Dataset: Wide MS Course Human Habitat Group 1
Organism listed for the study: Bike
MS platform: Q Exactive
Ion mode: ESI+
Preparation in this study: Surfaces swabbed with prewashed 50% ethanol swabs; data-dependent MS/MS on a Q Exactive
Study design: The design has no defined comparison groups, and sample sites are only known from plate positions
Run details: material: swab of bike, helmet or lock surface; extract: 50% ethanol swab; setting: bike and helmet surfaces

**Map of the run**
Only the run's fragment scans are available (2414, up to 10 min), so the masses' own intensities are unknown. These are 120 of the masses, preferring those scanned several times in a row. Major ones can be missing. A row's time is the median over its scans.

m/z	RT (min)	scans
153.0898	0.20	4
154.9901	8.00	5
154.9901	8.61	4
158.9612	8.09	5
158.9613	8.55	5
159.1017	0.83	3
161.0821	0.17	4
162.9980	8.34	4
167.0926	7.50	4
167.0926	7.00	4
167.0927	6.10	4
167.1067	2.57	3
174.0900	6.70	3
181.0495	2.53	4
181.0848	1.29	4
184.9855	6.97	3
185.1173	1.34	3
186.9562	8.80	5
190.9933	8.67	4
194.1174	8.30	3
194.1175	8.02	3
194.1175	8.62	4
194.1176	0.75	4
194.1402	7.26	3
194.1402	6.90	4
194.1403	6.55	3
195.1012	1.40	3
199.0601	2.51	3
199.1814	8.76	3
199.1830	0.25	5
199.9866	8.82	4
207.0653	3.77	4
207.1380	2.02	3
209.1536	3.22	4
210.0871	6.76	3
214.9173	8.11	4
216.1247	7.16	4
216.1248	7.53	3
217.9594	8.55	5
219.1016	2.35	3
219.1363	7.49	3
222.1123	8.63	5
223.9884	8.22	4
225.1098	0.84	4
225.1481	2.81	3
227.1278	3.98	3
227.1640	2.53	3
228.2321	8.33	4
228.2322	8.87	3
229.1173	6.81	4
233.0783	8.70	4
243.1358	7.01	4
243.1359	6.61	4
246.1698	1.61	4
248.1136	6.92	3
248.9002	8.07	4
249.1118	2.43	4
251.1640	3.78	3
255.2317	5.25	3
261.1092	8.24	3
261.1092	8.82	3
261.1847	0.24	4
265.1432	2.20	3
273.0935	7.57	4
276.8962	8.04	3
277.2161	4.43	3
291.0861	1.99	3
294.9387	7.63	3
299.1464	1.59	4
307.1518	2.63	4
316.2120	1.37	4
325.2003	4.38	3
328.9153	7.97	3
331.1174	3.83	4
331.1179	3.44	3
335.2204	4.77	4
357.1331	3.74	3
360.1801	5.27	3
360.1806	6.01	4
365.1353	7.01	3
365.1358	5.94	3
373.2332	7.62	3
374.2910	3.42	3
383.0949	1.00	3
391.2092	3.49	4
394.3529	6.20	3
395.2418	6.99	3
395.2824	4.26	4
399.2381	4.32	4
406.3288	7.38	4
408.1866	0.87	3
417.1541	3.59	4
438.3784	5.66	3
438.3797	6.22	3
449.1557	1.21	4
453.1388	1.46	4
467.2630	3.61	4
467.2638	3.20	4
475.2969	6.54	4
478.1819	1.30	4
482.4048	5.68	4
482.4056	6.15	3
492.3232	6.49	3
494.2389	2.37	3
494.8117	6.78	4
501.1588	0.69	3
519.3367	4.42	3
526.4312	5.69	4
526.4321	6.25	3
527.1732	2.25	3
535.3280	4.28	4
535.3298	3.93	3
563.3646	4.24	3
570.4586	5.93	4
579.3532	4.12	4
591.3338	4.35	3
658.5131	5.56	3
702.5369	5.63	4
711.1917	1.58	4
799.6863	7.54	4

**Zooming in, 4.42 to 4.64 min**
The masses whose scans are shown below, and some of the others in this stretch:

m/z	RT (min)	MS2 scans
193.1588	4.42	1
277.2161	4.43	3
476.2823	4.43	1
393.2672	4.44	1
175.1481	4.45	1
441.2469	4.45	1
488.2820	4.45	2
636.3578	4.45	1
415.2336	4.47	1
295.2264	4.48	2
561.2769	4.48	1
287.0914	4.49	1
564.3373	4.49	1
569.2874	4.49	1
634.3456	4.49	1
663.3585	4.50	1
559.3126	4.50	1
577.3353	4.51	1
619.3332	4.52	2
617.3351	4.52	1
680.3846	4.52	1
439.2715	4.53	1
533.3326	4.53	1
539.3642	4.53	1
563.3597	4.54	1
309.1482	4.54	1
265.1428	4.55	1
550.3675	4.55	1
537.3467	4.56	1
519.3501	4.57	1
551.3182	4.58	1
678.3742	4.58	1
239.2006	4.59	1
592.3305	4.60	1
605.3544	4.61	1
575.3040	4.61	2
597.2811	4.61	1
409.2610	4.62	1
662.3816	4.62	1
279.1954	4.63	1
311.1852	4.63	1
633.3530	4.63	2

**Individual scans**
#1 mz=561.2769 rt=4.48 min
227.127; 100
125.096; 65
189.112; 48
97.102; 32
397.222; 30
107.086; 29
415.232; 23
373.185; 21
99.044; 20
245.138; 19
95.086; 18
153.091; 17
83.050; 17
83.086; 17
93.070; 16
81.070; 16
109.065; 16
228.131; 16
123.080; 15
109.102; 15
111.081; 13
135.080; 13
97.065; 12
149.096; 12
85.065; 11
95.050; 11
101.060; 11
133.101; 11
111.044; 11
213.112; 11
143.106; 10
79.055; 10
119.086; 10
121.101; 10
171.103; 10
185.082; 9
By mass alone: 119.086 C9H11+, 111.081 C7H11O+, 111.044 C6H7O2+, 109.102 C8H13+, 109.065 C7H9O+, 107.086 C8H11+, 101.060 C5H9O2+, 99.044 C5H7O2+, 97.102 C7H13+, 97.065 C6H9O+, 95.086 C7H11+, 95.050 C6H7O+, 93.070 C7H9+, 85.065 C5H9O+, 83.086 C6H11+, 83.050 C5H7O+, 81.070 C6H9+, 79.055 C6H7+. Tentative formulas, best first: C24H41N4O11+ 0.10. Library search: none.

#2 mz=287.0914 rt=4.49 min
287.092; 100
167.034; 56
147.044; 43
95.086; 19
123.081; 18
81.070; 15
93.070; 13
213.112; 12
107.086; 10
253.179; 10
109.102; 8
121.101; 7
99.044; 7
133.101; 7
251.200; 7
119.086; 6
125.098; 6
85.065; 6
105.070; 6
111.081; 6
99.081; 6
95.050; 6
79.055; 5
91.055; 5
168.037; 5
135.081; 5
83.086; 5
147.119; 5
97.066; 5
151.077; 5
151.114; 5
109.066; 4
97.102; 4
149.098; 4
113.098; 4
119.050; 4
[M+H]+ of C16H14O5, probably Sakuranetin, COc1cc(O)c2c(c1)OC(c1ccc(O)cc1)CC2=O. Confidence 0.77.
Candidates for C16H14O5 [M+H]+, with the chance of each:
  Sakuranetin, COc1cc(O)c2c(c1)OC(c1ccc(O)cc1)CC2=O: 77%
  Helichrysetin, COc1cc(O)cc(O)c1C(=O)C=Cc1ccc(O)cc1: 6%
  COc1cc(O)cc2c1C(=O)CC(c1ccc(O)cc1)O2: 6%
  Poriol, Cc1c(O)cc2c(c1O)C(=O)CC(c1ccc(O)cc1)O2: 4%
  none of these: 7%
Annotated peaks:
  m/z 79.055 C6H7+
  m/z 81.070 C6H9+
  m/z 85.065 C5H9O+
  m/z 91.055 C7H7+ benzyl/tropylium
  m/z 93.070 C7H9+
  m/z 95.050 C6H7O+ (*c1ccc(O)cc1)
  m/z 99.044 C5H7O2+
  m/z 105.070 C8H9+
  m/z 107.086 C8H11+
  m/z 119.086 C9H11+
  m/z 147.044 C9H7O2+
  m/z 167.034 C8H7O4+
  m/z 287.092 C16H15O5+ (precursor)

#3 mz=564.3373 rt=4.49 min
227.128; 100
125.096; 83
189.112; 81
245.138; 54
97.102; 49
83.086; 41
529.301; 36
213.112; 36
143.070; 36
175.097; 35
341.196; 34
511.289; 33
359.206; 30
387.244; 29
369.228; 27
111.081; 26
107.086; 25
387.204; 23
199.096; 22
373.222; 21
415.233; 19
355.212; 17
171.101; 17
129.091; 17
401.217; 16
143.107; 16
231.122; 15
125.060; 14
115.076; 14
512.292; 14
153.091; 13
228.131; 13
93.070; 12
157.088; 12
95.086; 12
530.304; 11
Tentative composition C27H50NO11+.
Annotated peaks:
  m/z 83.086 C6H11+
  m/z 93.070 C7H9+
  m/z 95.086 C7H11+
  m/z 97.102 C7H13+
  m/z 107.086 C8H11+
  m/z 111.081 C7H11O+
  m/z 115.076 C6H11O2+
  m/z 125.060 C7H9O2+
  m/z 129.091 C7H13O2+
  m/z 143.070 C7H11O3+
  m/z 143.107 C8H15O2+
  m/z 157.088 C11H11N+•
  m/z 171.101 C9H15O3+
  m/z 175.097 C8H15O4+
  m/z 189.112 C9H17O4+
  m/z 199.096 C10H15O4+
  m/z 213.112 C11H17O4+
  m/z 227.128 C12H19O4+
  m/z 231.122 C11H19O5+
  m/z 245.138 C12H21O5+
  m/z 341.196 C18H29O6+
  m/z 355.212 C19H31O6+
  m/z 359.206 C18H31O7+
  m/z 369.228 C20H33O6+
  m/z 373.222 C19H33O7+
  m/z 401.217 C20H33O8+
  m/z 415.233 C21H35O8+
  m/z 511.289 C27H43O9+ (loss of 2 H2O + NH3)
  m/z 529.301 C27H45O10+ (loss of H2O + NH3)

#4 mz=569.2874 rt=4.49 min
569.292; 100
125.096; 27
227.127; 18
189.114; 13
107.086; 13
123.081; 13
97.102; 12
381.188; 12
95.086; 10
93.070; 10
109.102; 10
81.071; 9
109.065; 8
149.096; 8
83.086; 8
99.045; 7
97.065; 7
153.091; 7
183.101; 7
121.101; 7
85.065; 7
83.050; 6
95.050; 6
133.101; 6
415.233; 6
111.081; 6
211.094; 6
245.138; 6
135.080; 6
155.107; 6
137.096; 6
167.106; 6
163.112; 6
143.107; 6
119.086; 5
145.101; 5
By mass alone: 145.101 C11H13+, 137.096 C9H13O+, 119.086 C9H11+, 111.081 C7H11O+, 109.102 C8H13+, 109.065 C7H9O+, 107.086 C8H11+, 99.045 C5H7O2+, 97.102 C7H13+, 97.065 C6H9O+, 95.086 C7H11+, 95.050 C6H7O+, 93.070 C7H9+, 85.065 C5H9O+, 83.086 C6H11+, 83.050 C5H7O+, 81.071 C6H9+. No formula scored well. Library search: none.

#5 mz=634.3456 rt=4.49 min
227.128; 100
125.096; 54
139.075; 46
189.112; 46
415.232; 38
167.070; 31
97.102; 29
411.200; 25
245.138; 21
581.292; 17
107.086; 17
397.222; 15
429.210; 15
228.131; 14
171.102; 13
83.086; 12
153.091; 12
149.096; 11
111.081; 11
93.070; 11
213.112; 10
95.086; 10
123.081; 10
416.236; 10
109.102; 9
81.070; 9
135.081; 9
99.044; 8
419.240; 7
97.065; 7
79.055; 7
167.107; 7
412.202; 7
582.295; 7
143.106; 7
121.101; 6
Tentative composition C30H52NO13+. Confidence 0.69.
Annotated peaks:
  m/z 79.055 C6H7+
  m/z 81.070 C6H9+
  m/z 83.086 C6H11+
  m/z 93.070 C7H9+
  m/z 95.086 C7H11+
  m/z 97.065 C6H9O+
  m/z 97.102 C7H13+
  m/z 99.044 C5H7O2+
  m/z 107.086 C8H11+
  m/z 109.102 C8H13+
  m/z 111.081 C7H11O+
  m/z 139.075 C8H11O2+
  m/z 143.106 C8H15O2+
  m/z 167.070 C9H11O3+
  m/z 167.107 C10H15O2+
  m/z 171.102 C9H15O3+
  m/z 189.112 C9H17O4+
  m/z 213.112 C11H17O4+
  m/z 227.128 C12H19O4+
  m/z 245.138 C12H21O5+
  m/z 397.222 C21H33O7+
  m/z 411.200 C21H31O8+
  m/z 415.232 C21H35O8+
  m/z 429.210 C21H33O9+

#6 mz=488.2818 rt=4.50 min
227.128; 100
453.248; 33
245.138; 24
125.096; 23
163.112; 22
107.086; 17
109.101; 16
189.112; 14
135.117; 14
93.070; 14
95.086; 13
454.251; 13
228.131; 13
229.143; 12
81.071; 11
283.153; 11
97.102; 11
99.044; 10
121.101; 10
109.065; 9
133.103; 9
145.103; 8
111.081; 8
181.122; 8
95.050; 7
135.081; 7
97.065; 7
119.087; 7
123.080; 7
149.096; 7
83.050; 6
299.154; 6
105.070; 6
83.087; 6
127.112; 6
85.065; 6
By mass alone: 135.117 C10H15+, 127.112 C8H15O+, 111.081 C7H11O+, 109.101 C8H13+, 109.065 C7H9O+, 107.086 C8H11+, 105.070 C8H9+, 99.044 C5H7O2+, 97.102 C7H13+, 97.065 C6H9O+, 95.086 C7H11+, 95.050 C6H7O+, 93.070 C7H9+, 85.065 C5H9O+, 83.050 C5H7O+, 81.071 C6H9+. No formula scored well. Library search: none.

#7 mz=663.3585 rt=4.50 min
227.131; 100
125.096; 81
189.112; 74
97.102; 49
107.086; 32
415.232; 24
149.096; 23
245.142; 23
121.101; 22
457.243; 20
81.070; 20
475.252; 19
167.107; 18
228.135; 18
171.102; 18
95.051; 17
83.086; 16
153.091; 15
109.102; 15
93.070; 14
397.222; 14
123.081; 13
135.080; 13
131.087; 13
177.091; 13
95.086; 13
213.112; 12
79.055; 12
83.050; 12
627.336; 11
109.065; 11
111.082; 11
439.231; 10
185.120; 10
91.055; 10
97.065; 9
C32H55O14+; most likely C32H54O14 as [M+H]+. No structure assigned. Confidence 0.89.
Annotated peaks:
  m/z 79.055 C6H7+
  m/z 81.070 C6H9+
  m/z 83.050 C5H7O+
  m/z 83.086 C6H11+
  m/z 91.055 C7H7+
  m/z 93.070 C7H9+
  m/z 95.086 C7H11+
  m/z 97.065 C6H9O+
  m/z 97.102 C7H13+
  m/z 107.086 C8H11+
  m/z 109.065 C7H9O+
  m/z 109.102 C8H13+
  m/z 167.107 C10H15O2+
  m/z 171.102 C9H15O3+
  m/z 177.091 C11H13O2+
  m/z 189.112 C9H17O4+
  m/z 213.112 C11H17O4+
  m/z 397.222 C21H33O7+
  m/z 415.232 C21H35O8+
  m/z 439.231 C23H35O8+
  m/z 457.243 C23H37O9+
  m/z 475.252 C23H39O10+
  m/z 627.336 C32H51O12+ (loss of 2 H2O)

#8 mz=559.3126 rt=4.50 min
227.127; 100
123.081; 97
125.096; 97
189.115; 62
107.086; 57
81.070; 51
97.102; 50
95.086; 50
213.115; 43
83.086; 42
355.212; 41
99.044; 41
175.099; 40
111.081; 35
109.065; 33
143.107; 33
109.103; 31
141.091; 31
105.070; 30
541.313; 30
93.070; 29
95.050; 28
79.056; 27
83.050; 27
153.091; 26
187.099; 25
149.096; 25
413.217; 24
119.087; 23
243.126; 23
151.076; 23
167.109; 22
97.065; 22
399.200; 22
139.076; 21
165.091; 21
By mass alone: 141.091 C8H13O2+, 111.081 C7H11O+, 109.065 C7H9O+, 107.086 C8H11+, 105.070 C8H9+, 99.044 C5H7O2+, 97.102 C7H13+, 97.065 C6H9O+, 95.086 C7H11+, 95.050 C6H7O+, 93.070 C7H9+, 83.086 C6H11+, 83.050 C5H7O+, 81.070 C6H9+. No formula scored well. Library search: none.

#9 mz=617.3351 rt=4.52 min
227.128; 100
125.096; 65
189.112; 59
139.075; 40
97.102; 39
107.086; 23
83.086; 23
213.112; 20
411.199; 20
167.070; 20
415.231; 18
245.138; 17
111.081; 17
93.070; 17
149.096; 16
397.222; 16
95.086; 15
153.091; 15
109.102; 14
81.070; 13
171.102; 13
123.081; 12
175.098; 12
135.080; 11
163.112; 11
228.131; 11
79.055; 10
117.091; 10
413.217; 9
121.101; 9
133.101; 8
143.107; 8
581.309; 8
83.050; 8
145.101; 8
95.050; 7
By mass alone: 171.102 C9H15O3+, 163.112 C11H15O+, 145.101 C11H13+, 143.107 C8H15O2+, 117.091 C6H13O2+, 111.081 C7H11O+, 109.102 C8H13+, 107.086 C8H11+, 97.102 C7H13+, 95.086 C7H11+, 95.050 C6H7O+, 93.070 C7H9+, 83.086 C6H11+, 83.050 C5H7O+, 81.070 C6H9+, 79.055 C6H7+. No formula scored well. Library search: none.

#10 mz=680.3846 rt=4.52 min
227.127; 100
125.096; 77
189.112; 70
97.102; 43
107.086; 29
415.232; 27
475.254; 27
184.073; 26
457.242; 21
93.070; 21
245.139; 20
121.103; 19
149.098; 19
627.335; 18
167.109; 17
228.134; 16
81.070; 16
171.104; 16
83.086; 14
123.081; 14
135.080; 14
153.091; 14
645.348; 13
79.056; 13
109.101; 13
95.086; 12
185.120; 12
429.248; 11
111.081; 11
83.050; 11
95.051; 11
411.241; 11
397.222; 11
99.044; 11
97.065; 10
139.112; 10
Appears at about the same time as scan 7, and together they fit one molecule, C32H54O14, as [M+H]+ there and [M+NH4]+ here. That would make the ion C32H58NO14+.
Annotated peaks:
  m/z 81.070 C6H9+
  m/z 83.050 C5H7O+
  m/z 83.086 C6H11+
  m/z 93.070 C7H9+
  m/z 95.086 C7H11+
  m/z 97.065 C6H9O+
  m/z 97.102 C7H13+
  m/z 99.044 C5H7O2+
  m/z 107.086 C8H11+
  m/z 109.101 C8H13+
  m/z 111.081 C7H11O+
  m/z 139.112 C9H15O+
  m/z 171.104 C12H13N+•
  m/z 185.120 C13H15N+•
  m/z 189.112 C9H17O4+
  m/z 227.127 C12H19O4+
  m/z 245.139 C12H21O5+
  m/z 397.222 C21H33O7+
  m/z 415.232 C21H35O8+
  m/z 429.248 C22H37O8+
  m/z 457.242 C23H37O9+
  m/z 475.254 C23H39O10+
  m/z 627.335 C32H51O12+ (loss of 2 H2O + NH3)
  m/z 645.348 C32H53O13+ (loss of H2O + NH3)

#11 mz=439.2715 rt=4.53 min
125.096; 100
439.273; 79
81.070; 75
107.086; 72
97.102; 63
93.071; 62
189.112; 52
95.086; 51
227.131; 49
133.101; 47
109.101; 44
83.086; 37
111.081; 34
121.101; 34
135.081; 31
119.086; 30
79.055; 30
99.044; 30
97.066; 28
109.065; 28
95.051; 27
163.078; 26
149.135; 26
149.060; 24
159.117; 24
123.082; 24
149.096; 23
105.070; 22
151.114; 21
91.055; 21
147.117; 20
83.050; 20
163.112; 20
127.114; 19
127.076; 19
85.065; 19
By mass alone: 163.112 C11H15O+, 159.117 C12H15+, 147.117 C11H15+, 127.076 C7H11O2+, 119.086 C9H11+, 111.081 C7H11O+, 109.101 C8H13+, 109.065 C7H9O+, 107.086 C8H11+, 105.070 C8H9+, 99.044 C5H7O2+, 97.102 C7H13+, 95.086 C7H11+, 91.055 C7H7+, 85.065 C5H9O+, 83.086 C6H11+, 81.070 C6H9+, 79.055 C6H7+. Possible markers: 91.055 (benzyl or tropylium). No formula scored well. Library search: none.

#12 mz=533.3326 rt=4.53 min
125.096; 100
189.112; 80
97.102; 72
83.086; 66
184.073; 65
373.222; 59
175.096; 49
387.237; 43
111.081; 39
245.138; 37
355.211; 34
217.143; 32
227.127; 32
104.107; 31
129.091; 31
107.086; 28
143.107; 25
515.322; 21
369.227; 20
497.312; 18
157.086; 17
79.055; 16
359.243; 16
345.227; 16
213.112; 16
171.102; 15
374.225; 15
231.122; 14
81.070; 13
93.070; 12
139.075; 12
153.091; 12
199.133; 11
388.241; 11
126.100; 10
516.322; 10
Precursor loses H2O to 515.322, 2 H2O to 497.312. By mass alone: 157.086 C8H13O3+, 143.107 C8H15O2+, 129.091 C7H13O2+, 111.081 C7H11O+, 107.086 C8H11+, 104.107 C5H14NO+, 97.102 C7H13+, 93.070 C7H9+, 83.086 C6H11+, 81.070 C6H9+, 79.055 C6H7+. Possible markers: 104.107 (choline). Tentative formulas, best first: C28H45N4O6+ 0.13. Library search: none.

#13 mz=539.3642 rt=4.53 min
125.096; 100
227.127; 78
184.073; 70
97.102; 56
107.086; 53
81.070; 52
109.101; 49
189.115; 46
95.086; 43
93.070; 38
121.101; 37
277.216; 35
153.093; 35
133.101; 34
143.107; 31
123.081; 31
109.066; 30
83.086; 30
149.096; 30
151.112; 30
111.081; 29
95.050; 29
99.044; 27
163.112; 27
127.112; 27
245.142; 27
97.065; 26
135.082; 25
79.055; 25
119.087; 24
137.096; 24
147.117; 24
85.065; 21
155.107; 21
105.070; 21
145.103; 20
By mass alone: 163.112 C11H15O+, 147.117 C11H15+, 143.107 C8H15O2+, 127.112 C8H15O+, 111.081 C7H11O+, 109.101 C8H13+, 107.086 C8H11+, 105.070 C8H9+, 99.044 C5H7O2+, 97.102 C7H13+, 97.065 C6H9O+, 95.086 C7H11+, 95.050 C6H7O+, 93.070 C7H9+, 85.065 C5H9O+, 83.086 C6H11+, 81.070 C6H9+, 79.055 C6H7+. No formula scored well. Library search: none.

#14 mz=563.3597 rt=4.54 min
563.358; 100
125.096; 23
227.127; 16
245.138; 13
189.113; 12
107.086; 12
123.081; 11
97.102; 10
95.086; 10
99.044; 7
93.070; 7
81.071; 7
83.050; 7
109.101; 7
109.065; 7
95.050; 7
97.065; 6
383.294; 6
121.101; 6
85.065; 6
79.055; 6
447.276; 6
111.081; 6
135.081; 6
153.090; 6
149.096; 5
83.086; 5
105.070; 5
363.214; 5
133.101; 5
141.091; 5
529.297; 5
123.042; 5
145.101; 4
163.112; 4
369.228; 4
By mass alone: 145.101 C11H13+, 111.081 C7H11O+, 109.101 C8H13+, 109.065 C7H9O+, 107.086 C8H11+, 105.070 C8H9+, 99.044 C5H7O2+, 97.102 C7H13+, 97.065 C6H9O+, 95.086 C7H11+, 95.050 C6H7O+, 93.070 C7H9+, 85.065 C5H9O+, 83.086 C6H11+, 83.050 C5H7O+, 81.071 C6H9+, 79.055 C6H7+. Tentative formulas, best first: C32H51O8+ 0.19. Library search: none.

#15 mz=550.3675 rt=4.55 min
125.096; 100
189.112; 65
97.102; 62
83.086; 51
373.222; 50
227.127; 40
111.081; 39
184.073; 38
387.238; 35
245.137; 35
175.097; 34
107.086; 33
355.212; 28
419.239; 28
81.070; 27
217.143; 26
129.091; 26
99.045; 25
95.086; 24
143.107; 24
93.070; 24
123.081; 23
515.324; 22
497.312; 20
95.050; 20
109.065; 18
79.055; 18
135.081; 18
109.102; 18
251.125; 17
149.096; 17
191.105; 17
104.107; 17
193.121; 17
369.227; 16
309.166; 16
By mass alone: 129.091 C7H13O2+, 111.081 C7H11O+, 109.102 C8H13+, 109.065 C7H9O+, 107.086 C8H11+, 104.107 C5H14NO+, 99.045 C5H7O2+, 97.102 C7H13+, 95.086 C7H11+, 95.050 C6H7O+, 93.070 C7H9+, 83.086 C6H11+, 81.070 C6H9+, 79.055 C6H7+. Possible markers: 104.107 (choline). No formula scored well. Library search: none.

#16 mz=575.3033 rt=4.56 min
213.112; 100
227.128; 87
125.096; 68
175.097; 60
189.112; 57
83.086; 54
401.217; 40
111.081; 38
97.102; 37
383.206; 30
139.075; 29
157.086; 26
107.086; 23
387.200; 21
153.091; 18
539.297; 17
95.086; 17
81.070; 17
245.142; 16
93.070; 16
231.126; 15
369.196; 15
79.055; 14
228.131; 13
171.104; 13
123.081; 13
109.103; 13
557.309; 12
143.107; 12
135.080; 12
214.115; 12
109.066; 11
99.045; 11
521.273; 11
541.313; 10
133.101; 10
Tentative composition C28H47O12+.
Annotated peaks:
  m/z 79.055 C6H7+
  m/z 81.070 C6H9+
  m/z 83.086 C6H11+
  m/z 93.070 C7H9+
  m/z 95.086 C7H11+
  m/z 97.102 C7H13+
  m/z 99.045 C5H7O2+
  m/z 107.086 C8H11+
  m/z 111.081 C7H11O+
  m/z 139.075 C8H11O2+
  m/z 143.107 C8H15O2+
  m/z 157.086 C8H13O3+
  m/z 175.097 C8H15O4+
  m/z 189.112 C9H17O4+
  m/z 213.112 C11H17O4+
  m/z 227.128 C12H19O4+
  m/z 383.206 C20H31O7+
  m/z 387.200 C19H31O8+
  m/z 401.217 C20H33O8+
  m/z 521.273 C28H41O9+ (loss of 3 H2O)

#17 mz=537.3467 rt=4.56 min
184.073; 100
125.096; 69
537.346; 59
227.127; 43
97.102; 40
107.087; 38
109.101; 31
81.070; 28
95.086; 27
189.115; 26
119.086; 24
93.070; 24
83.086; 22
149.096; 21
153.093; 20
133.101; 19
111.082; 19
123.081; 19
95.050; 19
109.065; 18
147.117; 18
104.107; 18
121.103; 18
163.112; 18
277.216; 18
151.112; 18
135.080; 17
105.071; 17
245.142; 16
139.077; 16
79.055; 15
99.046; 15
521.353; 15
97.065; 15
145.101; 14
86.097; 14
By mass alone: 151.112 C10H15O+, 147.117 C11H15+, 145.101 C11H13+, 119.086 C9H11+, 109.101 C8H13+, 109.065 C7H9O+, 104.107 C5H14NO+, 97.102 C7H13+, 97.065 C6H9O+, 95.086 C7H11+, 95.050 C6H7O+, 93.070 C7H9+, 86.097 C5H12N+, 83.086 C6H11+, 81.070 C6H9+, 79.055 C6H7+. Possible markers: 104.107 (choline). No formula scored well. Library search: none.

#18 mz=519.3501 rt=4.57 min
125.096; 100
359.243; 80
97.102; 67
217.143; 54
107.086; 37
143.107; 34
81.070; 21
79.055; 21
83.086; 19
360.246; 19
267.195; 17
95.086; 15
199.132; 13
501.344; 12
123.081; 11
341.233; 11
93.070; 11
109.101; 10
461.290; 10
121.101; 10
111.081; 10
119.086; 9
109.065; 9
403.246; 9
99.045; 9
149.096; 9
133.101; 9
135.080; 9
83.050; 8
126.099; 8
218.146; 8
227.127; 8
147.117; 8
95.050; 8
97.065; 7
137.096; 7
Tentative composition C27H51O9+.
Annotated peaks:
  m/z 79.055 C6H7+
  m/z 81.070 C6H9+
  m/z 83.050 C5H7O+
  m/z 83.086 C6H11+
  m/z 93.070 C7H9+
  m/z 95.050 C6H7O+
  m/z 95.086 C7H11+
  m/z 97.065 C6H9O+
  m/z 97.102 C7H13+
  m/z 99.045 C5H7O2+
  m/z 107.086 C8H11+
  m/z 109.065 C7H9O+
  m/z 109.101 C8H13+
  m/z 111.081 C7H11O+
  m/z 119.086 C9H11+
  m/z 137.096 C9H13O+
  m/z 143.107 C8H15O2+
  m/z 147.117 C11H15+
  m/z 199.132 C11H19O3+
  m/z 217.143 C11H21O4+
  m/z 227.127 C12H19O4+
  m/z 267.195 C16H27O3+
  m/z 341.233 C19H33O5+
  m/z 359.243 C19H35O6+
  m/z 501.344 C27H49O8+ (loss of H2O)

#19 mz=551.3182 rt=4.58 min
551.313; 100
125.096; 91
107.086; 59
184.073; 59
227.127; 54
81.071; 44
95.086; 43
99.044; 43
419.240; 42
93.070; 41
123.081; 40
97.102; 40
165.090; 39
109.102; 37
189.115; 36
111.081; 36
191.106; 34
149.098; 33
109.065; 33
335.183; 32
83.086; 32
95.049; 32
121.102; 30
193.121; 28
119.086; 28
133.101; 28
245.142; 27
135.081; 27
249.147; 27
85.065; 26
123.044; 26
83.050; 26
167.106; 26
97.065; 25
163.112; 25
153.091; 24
By mass alone: 163.112 C11H15O+, 119.086 C9H11+, 111.081 C7H11O+, 109.102 C8H13+, 109.065 C7H9O+, 107.086 C8H11+, 99.044 C5H7O2+, 97.102 C7H13+, 97.065 C6H9O+, 95.086 C7H11+, 95.049 C6H7O+, 93.070 C7H9+, 85.065 C5H9O+, 83.086 C6H11+, 83.050 C5H7O+, 81.071 C6H9+. No formula scored well. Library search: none.

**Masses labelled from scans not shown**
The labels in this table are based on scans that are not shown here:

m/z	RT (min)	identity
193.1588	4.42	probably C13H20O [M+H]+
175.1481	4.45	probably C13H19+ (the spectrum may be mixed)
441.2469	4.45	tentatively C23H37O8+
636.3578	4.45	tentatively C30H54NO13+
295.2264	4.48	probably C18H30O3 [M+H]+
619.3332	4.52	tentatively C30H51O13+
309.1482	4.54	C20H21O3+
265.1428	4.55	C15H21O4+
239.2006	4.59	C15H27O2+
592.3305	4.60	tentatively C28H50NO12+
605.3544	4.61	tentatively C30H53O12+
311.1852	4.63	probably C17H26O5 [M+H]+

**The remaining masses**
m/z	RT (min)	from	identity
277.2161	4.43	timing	probably [M+H-H2O]+ of the molecule that gives 295.2264 (C18H30O3)
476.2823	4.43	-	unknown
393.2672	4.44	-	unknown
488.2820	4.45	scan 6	unknown
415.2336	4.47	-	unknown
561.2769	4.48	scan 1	unknown
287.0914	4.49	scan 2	likely Sakuranetin, C16H14O5 [M+H]+
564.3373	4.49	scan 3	tentatively C27H50NO11+
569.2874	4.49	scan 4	unknown
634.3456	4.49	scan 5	tentatively C30H52NO13+
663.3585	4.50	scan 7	probably C32H54O14 [M+H]+
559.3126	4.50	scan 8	unknown
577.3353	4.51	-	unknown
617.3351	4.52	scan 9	unknown
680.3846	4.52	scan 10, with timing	probably [M+NH4]+ of the molecule that gives 663.3585 (C32H54O14)
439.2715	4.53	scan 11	unknown
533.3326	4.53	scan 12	unknown
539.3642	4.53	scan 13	unknown
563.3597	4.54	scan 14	unknown
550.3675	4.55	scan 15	unknown
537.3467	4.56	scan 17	unknown
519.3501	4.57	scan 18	tentatively C27H51O9+
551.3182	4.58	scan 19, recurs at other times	unknown (perhaps background, or a peak's tail)
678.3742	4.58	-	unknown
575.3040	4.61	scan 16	tentatively C28H47O12+
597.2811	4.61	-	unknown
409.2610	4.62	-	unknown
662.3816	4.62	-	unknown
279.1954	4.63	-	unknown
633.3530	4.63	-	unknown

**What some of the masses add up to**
- At 4.48 min, 2 masses probably come from one molecule, C18H30O3: 295.2264 [M+H]+ and 277.2161 [M+H-H2O]+.
- At 4.50 min, 2 masses probably come from one molecule, C32H54O14: 663.3585 [M+H]+ and 680.3846 [M+NH4]+.